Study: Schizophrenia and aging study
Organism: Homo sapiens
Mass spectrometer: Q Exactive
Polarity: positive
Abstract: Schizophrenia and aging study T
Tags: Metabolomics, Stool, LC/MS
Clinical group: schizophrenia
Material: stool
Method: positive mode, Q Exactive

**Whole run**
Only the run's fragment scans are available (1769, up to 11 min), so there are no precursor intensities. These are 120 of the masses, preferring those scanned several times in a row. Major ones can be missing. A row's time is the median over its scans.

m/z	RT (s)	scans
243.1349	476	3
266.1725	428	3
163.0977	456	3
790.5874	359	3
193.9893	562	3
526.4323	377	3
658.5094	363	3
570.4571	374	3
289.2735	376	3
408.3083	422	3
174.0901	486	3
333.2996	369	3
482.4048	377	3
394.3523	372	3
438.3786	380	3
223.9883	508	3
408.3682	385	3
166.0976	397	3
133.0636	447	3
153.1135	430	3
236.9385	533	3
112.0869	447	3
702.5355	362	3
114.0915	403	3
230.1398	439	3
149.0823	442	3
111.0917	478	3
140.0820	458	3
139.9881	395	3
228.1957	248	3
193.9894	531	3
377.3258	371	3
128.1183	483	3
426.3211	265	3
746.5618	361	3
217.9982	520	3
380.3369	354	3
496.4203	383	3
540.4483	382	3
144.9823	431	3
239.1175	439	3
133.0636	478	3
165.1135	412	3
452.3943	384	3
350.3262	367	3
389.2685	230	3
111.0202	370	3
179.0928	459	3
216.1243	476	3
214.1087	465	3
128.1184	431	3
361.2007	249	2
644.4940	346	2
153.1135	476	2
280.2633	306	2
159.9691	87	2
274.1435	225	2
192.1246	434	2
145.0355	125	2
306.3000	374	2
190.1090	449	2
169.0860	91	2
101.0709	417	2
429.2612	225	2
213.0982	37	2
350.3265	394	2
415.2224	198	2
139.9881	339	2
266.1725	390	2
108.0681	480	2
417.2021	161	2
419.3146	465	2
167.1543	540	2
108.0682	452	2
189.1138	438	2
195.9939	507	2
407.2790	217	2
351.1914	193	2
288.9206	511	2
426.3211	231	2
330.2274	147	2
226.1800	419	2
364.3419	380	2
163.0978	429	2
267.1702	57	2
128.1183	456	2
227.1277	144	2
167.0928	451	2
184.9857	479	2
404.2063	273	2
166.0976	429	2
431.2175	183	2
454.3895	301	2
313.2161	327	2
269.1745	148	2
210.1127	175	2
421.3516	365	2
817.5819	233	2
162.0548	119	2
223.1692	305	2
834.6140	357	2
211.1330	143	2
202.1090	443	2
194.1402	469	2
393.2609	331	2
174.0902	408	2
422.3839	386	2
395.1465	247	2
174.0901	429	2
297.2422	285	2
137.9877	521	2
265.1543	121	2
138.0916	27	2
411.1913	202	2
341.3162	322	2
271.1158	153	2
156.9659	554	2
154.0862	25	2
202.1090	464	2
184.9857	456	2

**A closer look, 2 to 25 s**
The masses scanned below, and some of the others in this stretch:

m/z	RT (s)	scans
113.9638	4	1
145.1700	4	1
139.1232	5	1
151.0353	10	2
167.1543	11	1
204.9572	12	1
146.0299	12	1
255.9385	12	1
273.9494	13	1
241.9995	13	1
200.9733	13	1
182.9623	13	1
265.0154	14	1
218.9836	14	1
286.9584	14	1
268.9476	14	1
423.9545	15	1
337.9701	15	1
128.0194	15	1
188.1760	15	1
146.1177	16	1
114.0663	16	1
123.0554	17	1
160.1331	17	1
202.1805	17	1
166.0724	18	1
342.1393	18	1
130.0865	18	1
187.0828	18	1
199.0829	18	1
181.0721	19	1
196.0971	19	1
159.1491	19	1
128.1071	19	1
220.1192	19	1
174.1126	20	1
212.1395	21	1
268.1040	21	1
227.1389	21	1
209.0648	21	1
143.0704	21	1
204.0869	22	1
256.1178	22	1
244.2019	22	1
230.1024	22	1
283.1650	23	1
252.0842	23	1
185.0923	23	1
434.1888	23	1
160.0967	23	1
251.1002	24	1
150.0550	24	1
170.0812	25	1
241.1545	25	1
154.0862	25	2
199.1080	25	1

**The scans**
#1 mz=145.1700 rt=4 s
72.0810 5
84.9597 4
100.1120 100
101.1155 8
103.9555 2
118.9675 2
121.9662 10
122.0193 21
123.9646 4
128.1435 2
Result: C8H21N2+; most likely C8H20N2 as [M+H]+. No structure assigned. Class: Organonitrogen compounds.
Chance of each structure for C8H20N2 [M+H]+: N,N'-diethylbutane-1,4-diamine, CCNCCCCNCC, p=17%; something else, p=83%
Peak formulas, by exact mass: 72.0810: C4H10N+ (C4H11N lost); 100.1120: C6H14N+ (C2H7N lost)

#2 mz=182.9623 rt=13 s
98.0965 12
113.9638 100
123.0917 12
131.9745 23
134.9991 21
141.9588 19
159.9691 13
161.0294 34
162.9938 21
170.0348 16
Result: No annotation.

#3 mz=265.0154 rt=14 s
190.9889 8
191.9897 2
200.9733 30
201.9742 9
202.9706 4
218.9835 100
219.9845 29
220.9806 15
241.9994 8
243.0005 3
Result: Likely inorganic or metal-containing ion.

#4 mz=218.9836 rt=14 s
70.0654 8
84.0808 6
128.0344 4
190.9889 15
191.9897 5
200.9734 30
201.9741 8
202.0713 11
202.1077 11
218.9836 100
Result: Best ion formula, uncertain: C7H4N2NaO3S+. The call may need more than this one scan.

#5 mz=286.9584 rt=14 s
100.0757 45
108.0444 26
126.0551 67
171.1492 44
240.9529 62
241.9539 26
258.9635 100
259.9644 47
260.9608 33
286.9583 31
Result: Likely inorganic or metal-containing ion.

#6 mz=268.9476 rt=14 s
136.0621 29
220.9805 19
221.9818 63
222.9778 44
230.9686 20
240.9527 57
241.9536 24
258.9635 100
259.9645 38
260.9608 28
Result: Likely inorganic or metal-containing ion.

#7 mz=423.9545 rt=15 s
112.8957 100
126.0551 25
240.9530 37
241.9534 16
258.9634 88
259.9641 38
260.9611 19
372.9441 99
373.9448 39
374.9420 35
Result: Likely inorganic or metal-containing ion.

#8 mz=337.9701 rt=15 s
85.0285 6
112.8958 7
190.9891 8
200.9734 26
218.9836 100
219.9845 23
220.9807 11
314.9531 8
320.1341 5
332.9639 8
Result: Likely inorganic or metal-containing ion.

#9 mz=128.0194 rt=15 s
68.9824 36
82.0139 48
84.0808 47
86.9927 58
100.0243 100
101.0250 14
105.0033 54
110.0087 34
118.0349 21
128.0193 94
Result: Likely magnesium adduct ion: MgC3H6NO3+.

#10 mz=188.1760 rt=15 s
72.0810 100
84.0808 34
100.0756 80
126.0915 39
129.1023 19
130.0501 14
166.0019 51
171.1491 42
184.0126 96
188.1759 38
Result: [M+H]+ of C9H21N3O; best candidate, uncertain: N1-Acetylspermidine, CC(=O)NCCCNCCCCN. Class: Carboximidic acids and derivatives.
Chance of each structure for C9H21N3O [M+H]+: N1-Acetylspermidine, CC(=O)NCCCNCCCCN, p=63%; N8-Acetylspermidine, CC(=O)NCCCCNCCCN, p=5%; something else, p=32%
Peak formulas, by exact mass: 72.0810: C4H10N+ (C5H12N2O lost); 84.0808: C5H10N+ (C4H12N2O lost); 100.0756: C5H10NO+ (C4H12N2 lost); 129.1023: C6H13N2O+ (C3H9N lost); 171.1491: C9H19N2O+ (NH3 lost); 188.1759: C9H22N3O+ (precursor)

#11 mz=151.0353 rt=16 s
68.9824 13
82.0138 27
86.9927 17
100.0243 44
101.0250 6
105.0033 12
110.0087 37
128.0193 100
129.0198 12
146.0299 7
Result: Likely magnesium adduct ion: MgC5H7N2O2+.

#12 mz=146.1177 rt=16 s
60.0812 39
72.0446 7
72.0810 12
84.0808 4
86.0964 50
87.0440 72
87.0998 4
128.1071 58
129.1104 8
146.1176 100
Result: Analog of 2-(ethylamino)-2-methylpropanoic acid (CCNC(C)(C)C(=O)O); mass difference +14.0157, +CH2. That gives C7H15NO2 ([M+H]+). The link is tentative.
Peak formulas, by exact mass: 72.0810: C4H10N+ (C3H6O2 lost); 86.0964: C5H12N+ (C2H4O2 lost); 87.0440: C4H7O2+ (C3H9N lost); 128.1071: C7H14NO+ (H2O lost); 146.1176: C7H16NO2+ (precursor)

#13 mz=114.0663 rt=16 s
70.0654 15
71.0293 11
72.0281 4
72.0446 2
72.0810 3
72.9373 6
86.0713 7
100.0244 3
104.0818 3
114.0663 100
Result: Best ion formula, uncertain: C4H8N3O+.

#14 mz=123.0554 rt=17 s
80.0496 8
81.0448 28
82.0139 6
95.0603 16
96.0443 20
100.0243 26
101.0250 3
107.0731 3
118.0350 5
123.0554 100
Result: C6H7N2O+; most likely C6H6N2O as [M+H]+. No structure assigned.
Chance of each structure: 2-Acetylpyrazine, CC(=O)c1cnccn1 as [M+H]+, p=39%; imidazole propionate, O=C(O)CCc1c[nH]cn1 as [M+H-H2O]+, p=7%; something else, p=54%
Peak formulas, by exact mass: 80.0496: C5H6N+ (HNCO lost); 81.0448: C4H5N2+ (C2H2O lost); 95.0603: C5H7N2+ (CO lost); 96.0443: C5H6NO+ (HCN lost); 123.0554: C6H7N2O+ (precursor)

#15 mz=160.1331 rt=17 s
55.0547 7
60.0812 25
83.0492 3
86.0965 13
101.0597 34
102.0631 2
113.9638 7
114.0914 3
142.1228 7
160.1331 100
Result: The ion is C8H18NO2+.
Peak formulas, by exact mass: 55.0547: C4H7+ (C4H11NO2 lost); 60.0812: C3H10N+ (C5H8O2 lost); 83.0492: C5H7O+; 86.0965: C5H12N+ (C3H6O2 lost); 101.0597: C5H9O2+ (C3H9N lost); 114.0914: C6H12NO+ (C2H6O lost); 142.1228: C8H16NO+ (H2O lost); 160.1331: C8H18NO2+ (precursor)

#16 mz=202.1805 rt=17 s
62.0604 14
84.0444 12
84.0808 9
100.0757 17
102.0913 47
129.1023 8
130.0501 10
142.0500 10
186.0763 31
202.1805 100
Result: Tentatively 4-Hydroxy-1-(2-hydroxyethyl)-2,2,6,6-tetramethylpiperidine, CC1(C)CC(O)CC(C)(C)N1CCO or a related isomer (C11H23NO2, [M+H]+).
Chance of each structure for C11H23NO2 [M+H]+: 4-Hydroxy-1-(2-hydroxyethyl)-2,2,6,6-tetramethylpiperidine, CC1(C)CC(O)CC(C)(C)N1CCO, p=42%; 1-(2-hydroxyethyl)-2,2,5,5-tetramethylpiperidin-4-ol, CC1(C)CN(CCO)C(C)(C)CC1O, p=5%; 1-hydroxy-2,2,6-trimethyl-6-propylpiperidin-4-ol, CCCC1(C)CC(O)CC(C)(C)N1O, p=5%; something else, p=48%
Peak formulas, by exact mass: 62.0604: C2H8NO+ (C9H16O lost); 84.0444: C4H6NO+; 84.0808: C5H10N+ (C6H14O2 lost); 100.0757: C5H10NO+ (C6H14O lost); 102.0913: C5H12NO+ (C6H12O lost); 202.1805: C11H24NO2+ (precursor)

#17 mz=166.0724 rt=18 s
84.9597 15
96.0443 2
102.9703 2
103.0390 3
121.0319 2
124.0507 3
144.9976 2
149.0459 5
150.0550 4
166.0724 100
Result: C6H8N5O+; most likely C6H7N5O as [M+H]+. No structure assigned.

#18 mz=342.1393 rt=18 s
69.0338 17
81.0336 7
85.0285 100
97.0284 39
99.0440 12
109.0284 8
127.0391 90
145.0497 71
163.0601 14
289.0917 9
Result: C12H24NO10+; most likely C12H20O10 as [M+NH4]+. No structure assigned.
Chance of each structure for C12H20O10 [M+NH4]+: bis-fructose 2',1:2,1'-dianhydride, OCC1OC2(COC3(CO2)OC(CO)C(O)C3O)C(O)C1O, p=11%; OCC1OC(O)C(O)C(O)C1OC1OC2COC(C2O)C1O, p=10%; OCC1OC2OCC3(OCC(O)C(O)C3O)OC2C(O)C1O, p=10%; OCC1OC2OC3C(OC(CO)C(O)C3O)OC2C(O)C1O, p=10%; OCC1OC2OCC3(OC(CO)C(O)C3O)OC2C(O)C1O, p=9%; something else, p=50%
Peak formulas, by exact mass: 69.0338: C4H5O+; 81.0336: C5H5O+; 85.0285: C4H5O2+; 97.0284: C5H5O2+; 99.0440: C5H7O2+; 109.0284: C6H5O2+; 127.0391: C6H7O3+; 145.0497: C6H9O4+ (C6H15NO6 lost); 163.0601: C6H11O5+ (C6H13NO5 lost); 289.0917: C12H17O8+ (2 H2O + NH3 lost)

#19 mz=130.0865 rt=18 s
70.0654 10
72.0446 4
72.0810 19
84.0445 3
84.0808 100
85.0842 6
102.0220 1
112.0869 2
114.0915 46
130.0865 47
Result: C6H12NO2+; most likely C6H11NO2 as [M+H]+. No structure assigned. Class: Carboxylic acids and derivatives.
Chance of each structure for C6H11NO2 [M+H]+: Pipecolic acid, O=C(O)C1CCCCN1, p=17%; 2-iminohexanoic acid, CCCCC(=N)C(=O)O, p=4%; something else, p=79%
Peak formulas, by exact mass: 70.0654: C4H8N+ (C2H4O2 lost); 72.0810: C4H10N+ (C2H2O2 lost); 84.0808: C5H10N+ (CH2O2 lost); 130.0865: C6H12NO2+ (precursor)

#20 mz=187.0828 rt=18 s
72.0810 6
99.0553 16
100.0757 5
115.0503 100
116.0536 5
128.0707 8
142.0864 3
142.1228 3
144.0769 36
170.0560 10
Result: C6H11N4O3+; most likely C6H10N4O3 as [M+H]+. No structure assigned.
Peak formulas, by exact mass: 72.0810: C4H10N+ (C2HN3O3 lost); 99.0553: C4H7N2O+ (C2H4N2O2 lost); 100.0757: C5H10NO+ (CHN3O2 lost); 115.0503: C4H7N2O2+ (C2H4N2O lost); 144.0769: C5H10N3O2+ (HNCO lost); 170.0560: C6H8N3O3+ (NH3 lost)

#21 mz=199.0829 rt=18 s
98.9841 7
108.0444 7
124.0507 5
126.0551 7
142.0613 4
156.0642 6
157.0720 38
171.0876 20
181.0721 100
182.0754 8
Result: C7H11N4O3+; most likely C7H10N4O3 as [M+H]+. No structure assigned. Class: Organonitrogen compounds.
Peak formulas, by exact mass: 108.0444: C6H6NO+ (CH5N3O2 lost); 124.0507: C5H6N3O+ (C2H5NO2 lost); 126.0551: C6H8NO2+ (CH3N3O lost); 157.0720: C5H9N4O2+ (C2H2O lost); 171.0876: C6H11N4O2+ (CO lost); 181.0721: C7H9N4O2+ (H2O lost)

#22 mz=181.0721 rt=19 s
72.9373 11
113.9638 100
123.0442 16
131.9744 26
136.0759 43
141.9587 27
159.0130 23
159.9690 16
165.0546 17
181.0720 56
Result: The ion is C7H9N4O2+. Much of the strong signal is not assigned to this ion.

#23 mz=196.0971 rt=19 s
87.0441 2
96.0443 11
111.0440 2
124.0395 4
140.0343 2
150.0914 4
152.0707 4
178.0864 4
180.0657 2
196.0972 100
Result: The ion is C10H14NO3+.
Peak formulas, by exact mass: 87.0441: C4H7O2+ (C6H7NO lost); 96.0443: C5H6NO+ (C5H8O2 lost); 111.0440: C6H7O2+ (C4H7NO lost); 124.0395: C6H6NO2+ (C4H8O lost); 140.0343: C6H6NO3+ (C4H8 lost); 150.0914: C9H12NO+ (CH2O2 lost); 152.0707: C8H10NO2+ (C2H4O lost); 178.0864: C10H12NO2+ (H2O lost); 180.0657: C9H10NO3+ (CH4 lost); 196.0972: C10H14NO3+ (precursor)

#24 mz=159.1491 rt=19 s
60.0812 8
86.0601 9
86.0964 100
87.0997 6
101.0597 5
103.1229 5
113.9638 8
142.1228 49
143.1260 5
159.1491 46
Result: [M+H]+ of C3:0 Cadaverine (C8H18N2O); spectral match. CCC(=O)NCCCCCN A positional isomer or stereoisomer could give the same spectrum.
Peak formulas, by exact mass: 60.0812: C3H10N+ (C5H9NO lost); 86.0601: C4H8NO+ (piece *CNC(=O)CC); 86.0964: C5H12N+ (piece *CCCCCN); 103.1229: C5H15N2+ (piece *NCCCCCN); 142.1228: C8H16NO+ (NH3 lost); 159.1491: C8H19N2O+ (precursor)

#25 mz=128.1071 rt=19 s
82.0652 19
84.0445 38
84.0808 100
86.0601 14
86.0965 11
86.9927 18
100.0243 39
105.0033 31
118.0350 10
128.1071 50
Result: The ion is C7H14NO+.
Peak formulas, by exact mass: 82.0652: C5H8N+ (C2H6O lost); 84.0445: C4H6NO+ (C3H8 lost); 84.0808: C5H10N+ (C2H4O lost); 86.0601: C4H8NO+ (C3H6 lost); 86.0965: C5H12N+ (C2H2O lost); 128.1071: C7H14NO+ (precursor)

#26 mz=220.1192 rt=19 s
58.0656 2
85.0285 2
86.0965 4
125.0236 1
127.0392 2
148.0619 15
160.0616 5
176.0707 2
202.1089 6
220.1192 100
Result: Best ion formula, uncertain: C10H14N5O+. Class: Imidazopyrimidines.
Peak formulas, by exact mass: 58.0656: C3H8N+ (C7H6N4O lost); 148.0619: C6H6N5+ (C4H8O lost); 160.0616: C7H6N5+ (C3H8O lost); 202.1089: C10H12N5+ (H2O lost); 220.1192: C10H14N5O+ (precursor)

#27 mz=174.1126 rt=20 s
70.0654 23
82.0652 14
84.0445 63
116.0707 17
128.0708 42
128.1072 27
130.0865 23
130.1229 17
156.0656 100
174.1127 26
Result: C8H16NO3+; most likely C8H15NO3 as [M+H]+. No structure assigned.
Peak formulas, by exact mass: 70.0654: C4H8N+ (C4H8O3 lost); 82.0652: C5H8N+ (C3H8O3 lost); 84.0445: C4H6NO+ (C4H10O2 lost); 116.0707: C5H10NO2+ (C3H6O lost); 128.0708: C6H10NO2+ (C2H6O lost); 128.1072: C7H14NO+ (CH2O2 lost); 130.0865: C6H12NO2+ (C2H4O lost); 130.1229: C7H16NO+ (CO2 lost); 174.1127: C8H16NO3+ (precursor)

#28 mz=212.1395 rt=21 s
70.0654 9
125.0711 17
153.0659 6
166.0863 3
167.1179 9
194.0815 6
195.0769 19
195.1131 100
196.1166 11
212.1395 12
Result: The ion is C10H18N3O2+.
Peak formulas, by exact mass: 70.0654: C4H8N+ (C6H10N2O2 lost); 125.0711: C6H9N2O+ (C4H9NO lost); 153.0659: C7H9N2O2+ (C3H9N lost); 167.1179: C9H15N2O+ (CH3NO lost); 195.1131: C10H15N2O2+ (NH3 lost); 212.1395: C10H18N3O2+ (precursor)

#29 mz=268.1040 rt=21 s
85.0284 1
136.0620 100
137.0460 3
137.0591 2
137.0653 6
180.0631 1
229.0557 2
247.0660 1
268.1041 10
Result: C10H13N5O4, seen as [M+H]+; assigned to Adenosine, Nc1ncnc2c1ncn2C1OC(CO)C(O)C1O. Class: Purine nucleosides.
Chance of each structure for C10H13N5O4 [M+H]+: Adenosine, Nc1ncnc2c1ncn2C1OC(CO)C(O)C1O, p=92%; something else, p=8%
Peak formulas, by exact mass: 136.0620: C5H6N5+ protonated adenine; 268.1041: C10H14N5O4+ (precursor)

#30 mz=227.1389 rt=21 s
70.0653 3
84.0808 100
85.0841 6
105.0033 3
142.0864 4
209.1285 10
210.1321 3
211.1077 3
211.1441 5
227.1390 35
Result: C11H19N2O3+; most likely C11H18N2O3 as [M+H]+. No structure assigned. Class: Carboxylic acids and derivatives.
Peak formulas, by exact mass: 84.0808: C5H10N+ (C6H9NO3 lost); 209.1285: C11H17N2O2+ (H2O lost); 227.1390: C11H19N2O3+ (precursor)

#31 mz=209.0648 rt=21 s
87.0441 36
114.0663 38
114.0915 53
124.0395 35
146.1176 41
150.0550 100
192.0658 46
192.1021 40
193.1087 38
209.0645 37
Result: Appears at about the same time as scan 20, and the two masses fit one molecule, C6H10N4O3, as [M+H]+ there and [M+Na]+ here. That would make the ion C6H10N4NaO3+.

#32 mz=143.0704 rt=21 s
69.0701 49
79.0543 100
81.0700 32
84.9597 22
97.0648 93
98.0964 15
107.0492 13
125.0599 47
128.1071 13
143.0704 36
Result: C7H11O3+; most likely C7H10O3 as [M+H]+. No structure assigned.
Peak formulas, by exact mass: 69.0701: C5H9+ (C2H2O3 lost); 79.0543: C6H7+ (CH2O2 + H2O lost); 81.0700: C6H9+ (CH2O3 lost); 97.0648: C6H9O+ (CH2O2 lost); 107.0492: C7H7O+ (2 H2O lost); 125.0599: C7H9O2+ (H2O lost); 143.0704: C7H11O3+ (precursor)

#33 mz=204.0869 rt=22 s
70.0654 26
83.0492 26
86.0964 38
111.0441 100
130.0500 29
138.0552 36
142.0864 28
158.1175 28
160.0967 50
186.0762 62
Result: The ion is C8H14NO5+.
Peak formulas, by exact mass: 70.0654: C4H8N+ (C4H6O5 lost); 83.0492: C5H7O+ (C3H7NO4 lost); 86.0964: C5H12N+ (C3H2O5 lost); 111.0441: C6H7O2+ (C2H7NO3 lost); 130.0500: C5H8NO3+ (C3H6O2 lost); 138.0552: C7H8NO2+; 142.0864: C7H12NO2+ (CH2O3 lost); 160.0967: C7H14NO3+ (CO2 lost); 186.0762: C8H12NO4+ (H2O lost)

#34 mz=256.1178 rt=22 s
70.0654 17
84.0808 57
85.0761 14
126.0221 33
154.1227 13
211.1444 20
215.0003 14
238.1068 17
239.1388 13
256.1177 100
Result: Best ion formula, uncertain: C12H18NO5+.
Peak formulas, by exact mass: 70.0654: C4H8N+ (C8H10O5 lost); 84.0808: C5H10N+ (C7H8O5 lost); 154.1227: C9H16NO+ (C3H2O4 lost); 238.1068: C12H16NO4+ (H2O lost); 256.1177: C12H18NO5+ (precursor)

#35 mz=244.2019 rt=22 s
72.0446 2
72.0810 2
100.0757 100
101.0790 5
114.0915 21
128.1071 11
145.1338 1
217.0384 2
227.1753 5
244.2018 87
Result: C12H26N3O2+; most likely C12H25N3O2 as [M+H]+. No structure assigned. Class: Carboxylic acids and derivatives.
Chance of each structure for C12H25N3O2 [M+H]+: CCC(=O)NCCCCNCCCNC(C)=O (in silico), p=11%; CCC(=O)NCCCNCCCCNC(C)=O (in silico), p=5%; something else, p=84%
Peak formulas, by exact mass: 100.0757: C5H10NO+ (C7H16N2O lost); 114.0915: C6H12NO+ (C6H14N2O lost); 128.1071: C7H14NO+ (C5H12N2O lost); 227.1753: C12H23N2O2+ (NH3 lost); 244.2018: C12H26N3O2+ (precursor)

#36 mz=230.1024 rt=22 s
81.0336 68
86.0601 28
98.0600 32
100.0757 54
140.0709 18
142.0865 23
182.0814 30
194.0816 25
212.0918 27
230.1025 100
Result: The ion is C10H16NO5+.
Peak formulas, by exact mass: 81.0336: C5H5O+ (C5H11NO4 lost); 86.0601: C4H8NO+ (C6H8O4 lost); 98.0600: C5H8NO+ (C5H8O4 lost); 100.0757: C5H10NO+ (C5H6O4 lost); 140.0709: C7H10NO2+ (C3H6O3 lost); 142.0865: C7H12NO2+ (C3H4O3 lost); 182.0814: C9H12NO3+ (CH4O2 lost); 194.0816: C10H12NO3+ (2 H2O lost); 212.0918: C10H14NO4+ (H2O lost); 230.1025: C10H16NO5+ (precursor)

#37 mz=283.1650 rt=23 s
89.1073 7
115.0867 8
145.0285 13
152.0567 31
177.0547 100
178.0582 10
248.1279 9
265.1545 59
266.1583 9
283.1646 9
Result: C14H23N2O4+; most likely C14H22N2O4 as [M+H]+. No structure assigned.

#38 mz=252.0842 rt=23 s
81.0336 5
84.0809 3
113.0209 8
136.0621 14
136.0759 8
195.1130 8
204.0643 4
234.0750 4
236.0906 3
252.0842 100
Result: The ion is C10H15NNaO5+. Another ion of the same compound would help confirm this.
Peak formulas, by exact mass: 81.0336: C5H5O+ (C5H10NNaO4 lost); 84.0809: C5H10N+ (C5H5NaO5 lost); 113.0209: C3H6NaO3+ (C7H9NO2 lost); 136.0759: C8H10NO+ (C2H5NaO4 lost); 252.0842: C10H15NNaO5+ (precursor)

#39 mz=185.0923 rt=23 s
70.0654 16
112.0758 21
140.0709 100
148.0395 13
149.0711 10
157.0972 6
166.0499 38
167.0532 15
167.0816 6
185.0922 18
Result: The ion is C8H13N2O3+.
Peak formulas, by exact mass: 70.0654: C4H8N+ (C4H5NO3 lost); 112.0758: C6H10NO+ (C2H3NO2 lost); 140.0709: C7H10NO2+ (CH3NO lost); 149.0711: C8H9N2O+ (2 H2O lost); 157.0972: C7H13N2O2+ (CO lost); 167.0816: C8H11N2O2+ (H2O lost); 185.0922: C8H13N2O3+ (precursor)

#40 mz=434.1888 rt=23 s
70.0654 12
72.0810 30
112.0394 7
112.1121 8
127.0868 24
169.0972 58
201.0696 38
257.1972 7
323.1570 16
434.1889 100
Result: C17H32N5O4S2+; most likely C17H31N5O4S2 as [M+H]+. No structure assigned. Class: Carboxylic acids and derivatives.
Peak formulas, by exact mass: 70.0654: C4H8N+; 72.0810: C4H10N+; 112.0394: C5H6NO2+; 112.1121: C7H14N+; 127.0868: C6H11N2O+; 169.0972: C8H13N2O2+; 257.1972: C12H25N4O2+ (C5H7NO2S2 lost); 323.1570: C12H27N4O2S2+ (C5H5NO2 lost); 434.1889: C17H32N5O4S2+ (precursor)

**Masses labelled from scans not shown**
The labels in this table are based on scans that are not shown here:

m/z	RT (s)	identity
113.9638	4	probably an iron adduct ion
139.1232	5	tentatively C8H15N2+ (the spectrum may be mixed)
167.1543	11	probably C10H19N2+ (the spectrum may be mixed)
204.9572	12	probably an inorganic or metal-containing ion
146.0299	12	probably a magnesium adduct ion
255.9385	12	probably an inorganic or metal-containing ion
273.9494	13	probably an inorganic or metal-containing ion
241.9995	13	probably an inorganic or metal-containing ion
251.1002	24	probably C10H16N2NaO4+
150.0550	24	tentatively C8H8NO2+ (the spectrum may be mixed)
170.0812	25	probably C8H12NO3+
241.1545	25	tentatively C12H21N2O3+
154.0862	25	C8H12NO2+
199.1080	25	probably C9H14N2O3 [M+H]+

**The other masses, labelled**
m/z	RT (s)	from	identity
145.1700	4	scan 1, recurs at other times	probably C8H20N2 [M+H]+ (perhaps background, or a peak's tail)
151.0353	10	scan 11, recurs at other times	probably a magnesium adduct ion (perhaps background, or a peak's tail)
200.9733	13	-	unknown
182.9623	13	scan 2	unknown
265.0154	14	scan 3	probably an inorganic or metal-containing ion
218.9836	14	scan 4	tentatively C7H4N2NaO3S+
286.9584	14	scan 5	probably an inorganic or metal-containing ion
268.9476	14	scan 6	probably an inorganic or metal-containing ion
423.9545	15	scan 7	probably an inorganic or metal-containing ion
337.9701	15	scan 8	probably an inorganic or metal-containing ion
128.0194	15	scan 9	probably a magnesium adduct ion
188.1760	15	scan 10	tentatively N1-Acetylspermidine, C9H21N3O [M+H]+
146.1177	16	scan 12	probably C7H15NO2 [M+H]+
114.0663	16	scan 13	tentatively C4H8N3O+
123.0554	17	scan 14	probably C6H6N2O [M+H]+
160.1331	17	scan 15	C8H18NO2+
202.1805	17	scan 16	tentatively 4-Hydroxy-1-(2-hydroxyethyl)-2,2,6,6-tetramethylpiperidine or an isomer, C11H23NO2 [M+H]+, usually a lab contaminant
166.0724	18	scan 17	probably C6H7N5O [M+H]+
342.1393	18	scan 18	probably C12H20O10 [M+NH4]+
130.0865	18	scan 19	probably C6H11NO2 [M+H]+
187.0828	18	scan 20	probably C6H10N4O3 [M+H]+
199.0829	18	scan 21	probably C7H10N4O3 [M+H]+
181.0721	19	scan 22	probably C7H9N4O2+ (the spectrum may be mixed)
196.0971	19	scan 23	C10H14NO3+
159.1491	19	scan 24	putatively C3:0 Cadaverine, C8H18N2O [M+H]+
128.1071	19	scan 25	C7H14NO+
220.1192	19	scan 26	tentatively C10H14N5O+
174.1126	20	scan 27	probably C8H15NO3 [M+H]+
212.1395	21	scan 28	C10H18N3O2+
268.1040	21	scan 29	Adenosine, C10H13N5O4 [M+H]+
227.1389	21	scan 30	probably C11H18N2O3 [M+H]+
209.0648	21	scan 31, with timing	probably [M+Na]+ of the molecule that gives 187.0828 (C6H10N4O3)
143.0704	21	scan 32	probably C7H10O3 [M+H]+
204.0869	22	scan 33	C8H14NO5+
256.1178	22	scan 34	tentatively C12H18NO5+
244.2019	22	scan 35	probably C12H25N3O2 [M+H]+
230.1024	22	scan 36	C10H16NO5+
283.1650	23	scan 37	probably C14H22N2O4 [M+H]+
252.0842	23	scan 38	probably C10H15NNaO5+
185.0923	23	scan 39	C8H13N2O3+
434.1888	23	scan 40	probably C17H31N5O4S2 [M+H]+
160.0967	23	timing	probably [M+NH4]+ of the molecule that gives 143.0704 (C7H10O3)

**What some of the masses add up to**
- At 18 s, 2 masses probably come from one molecule, C6H10N4O3: 187.0828 [M+H]+ and 209.0648 [M+Na]+.
- At 21 s, 2 masses probably come from one molecule, C7H10O3: 143.0704 [M+H]+ and 160.0967 [M+NH4]+.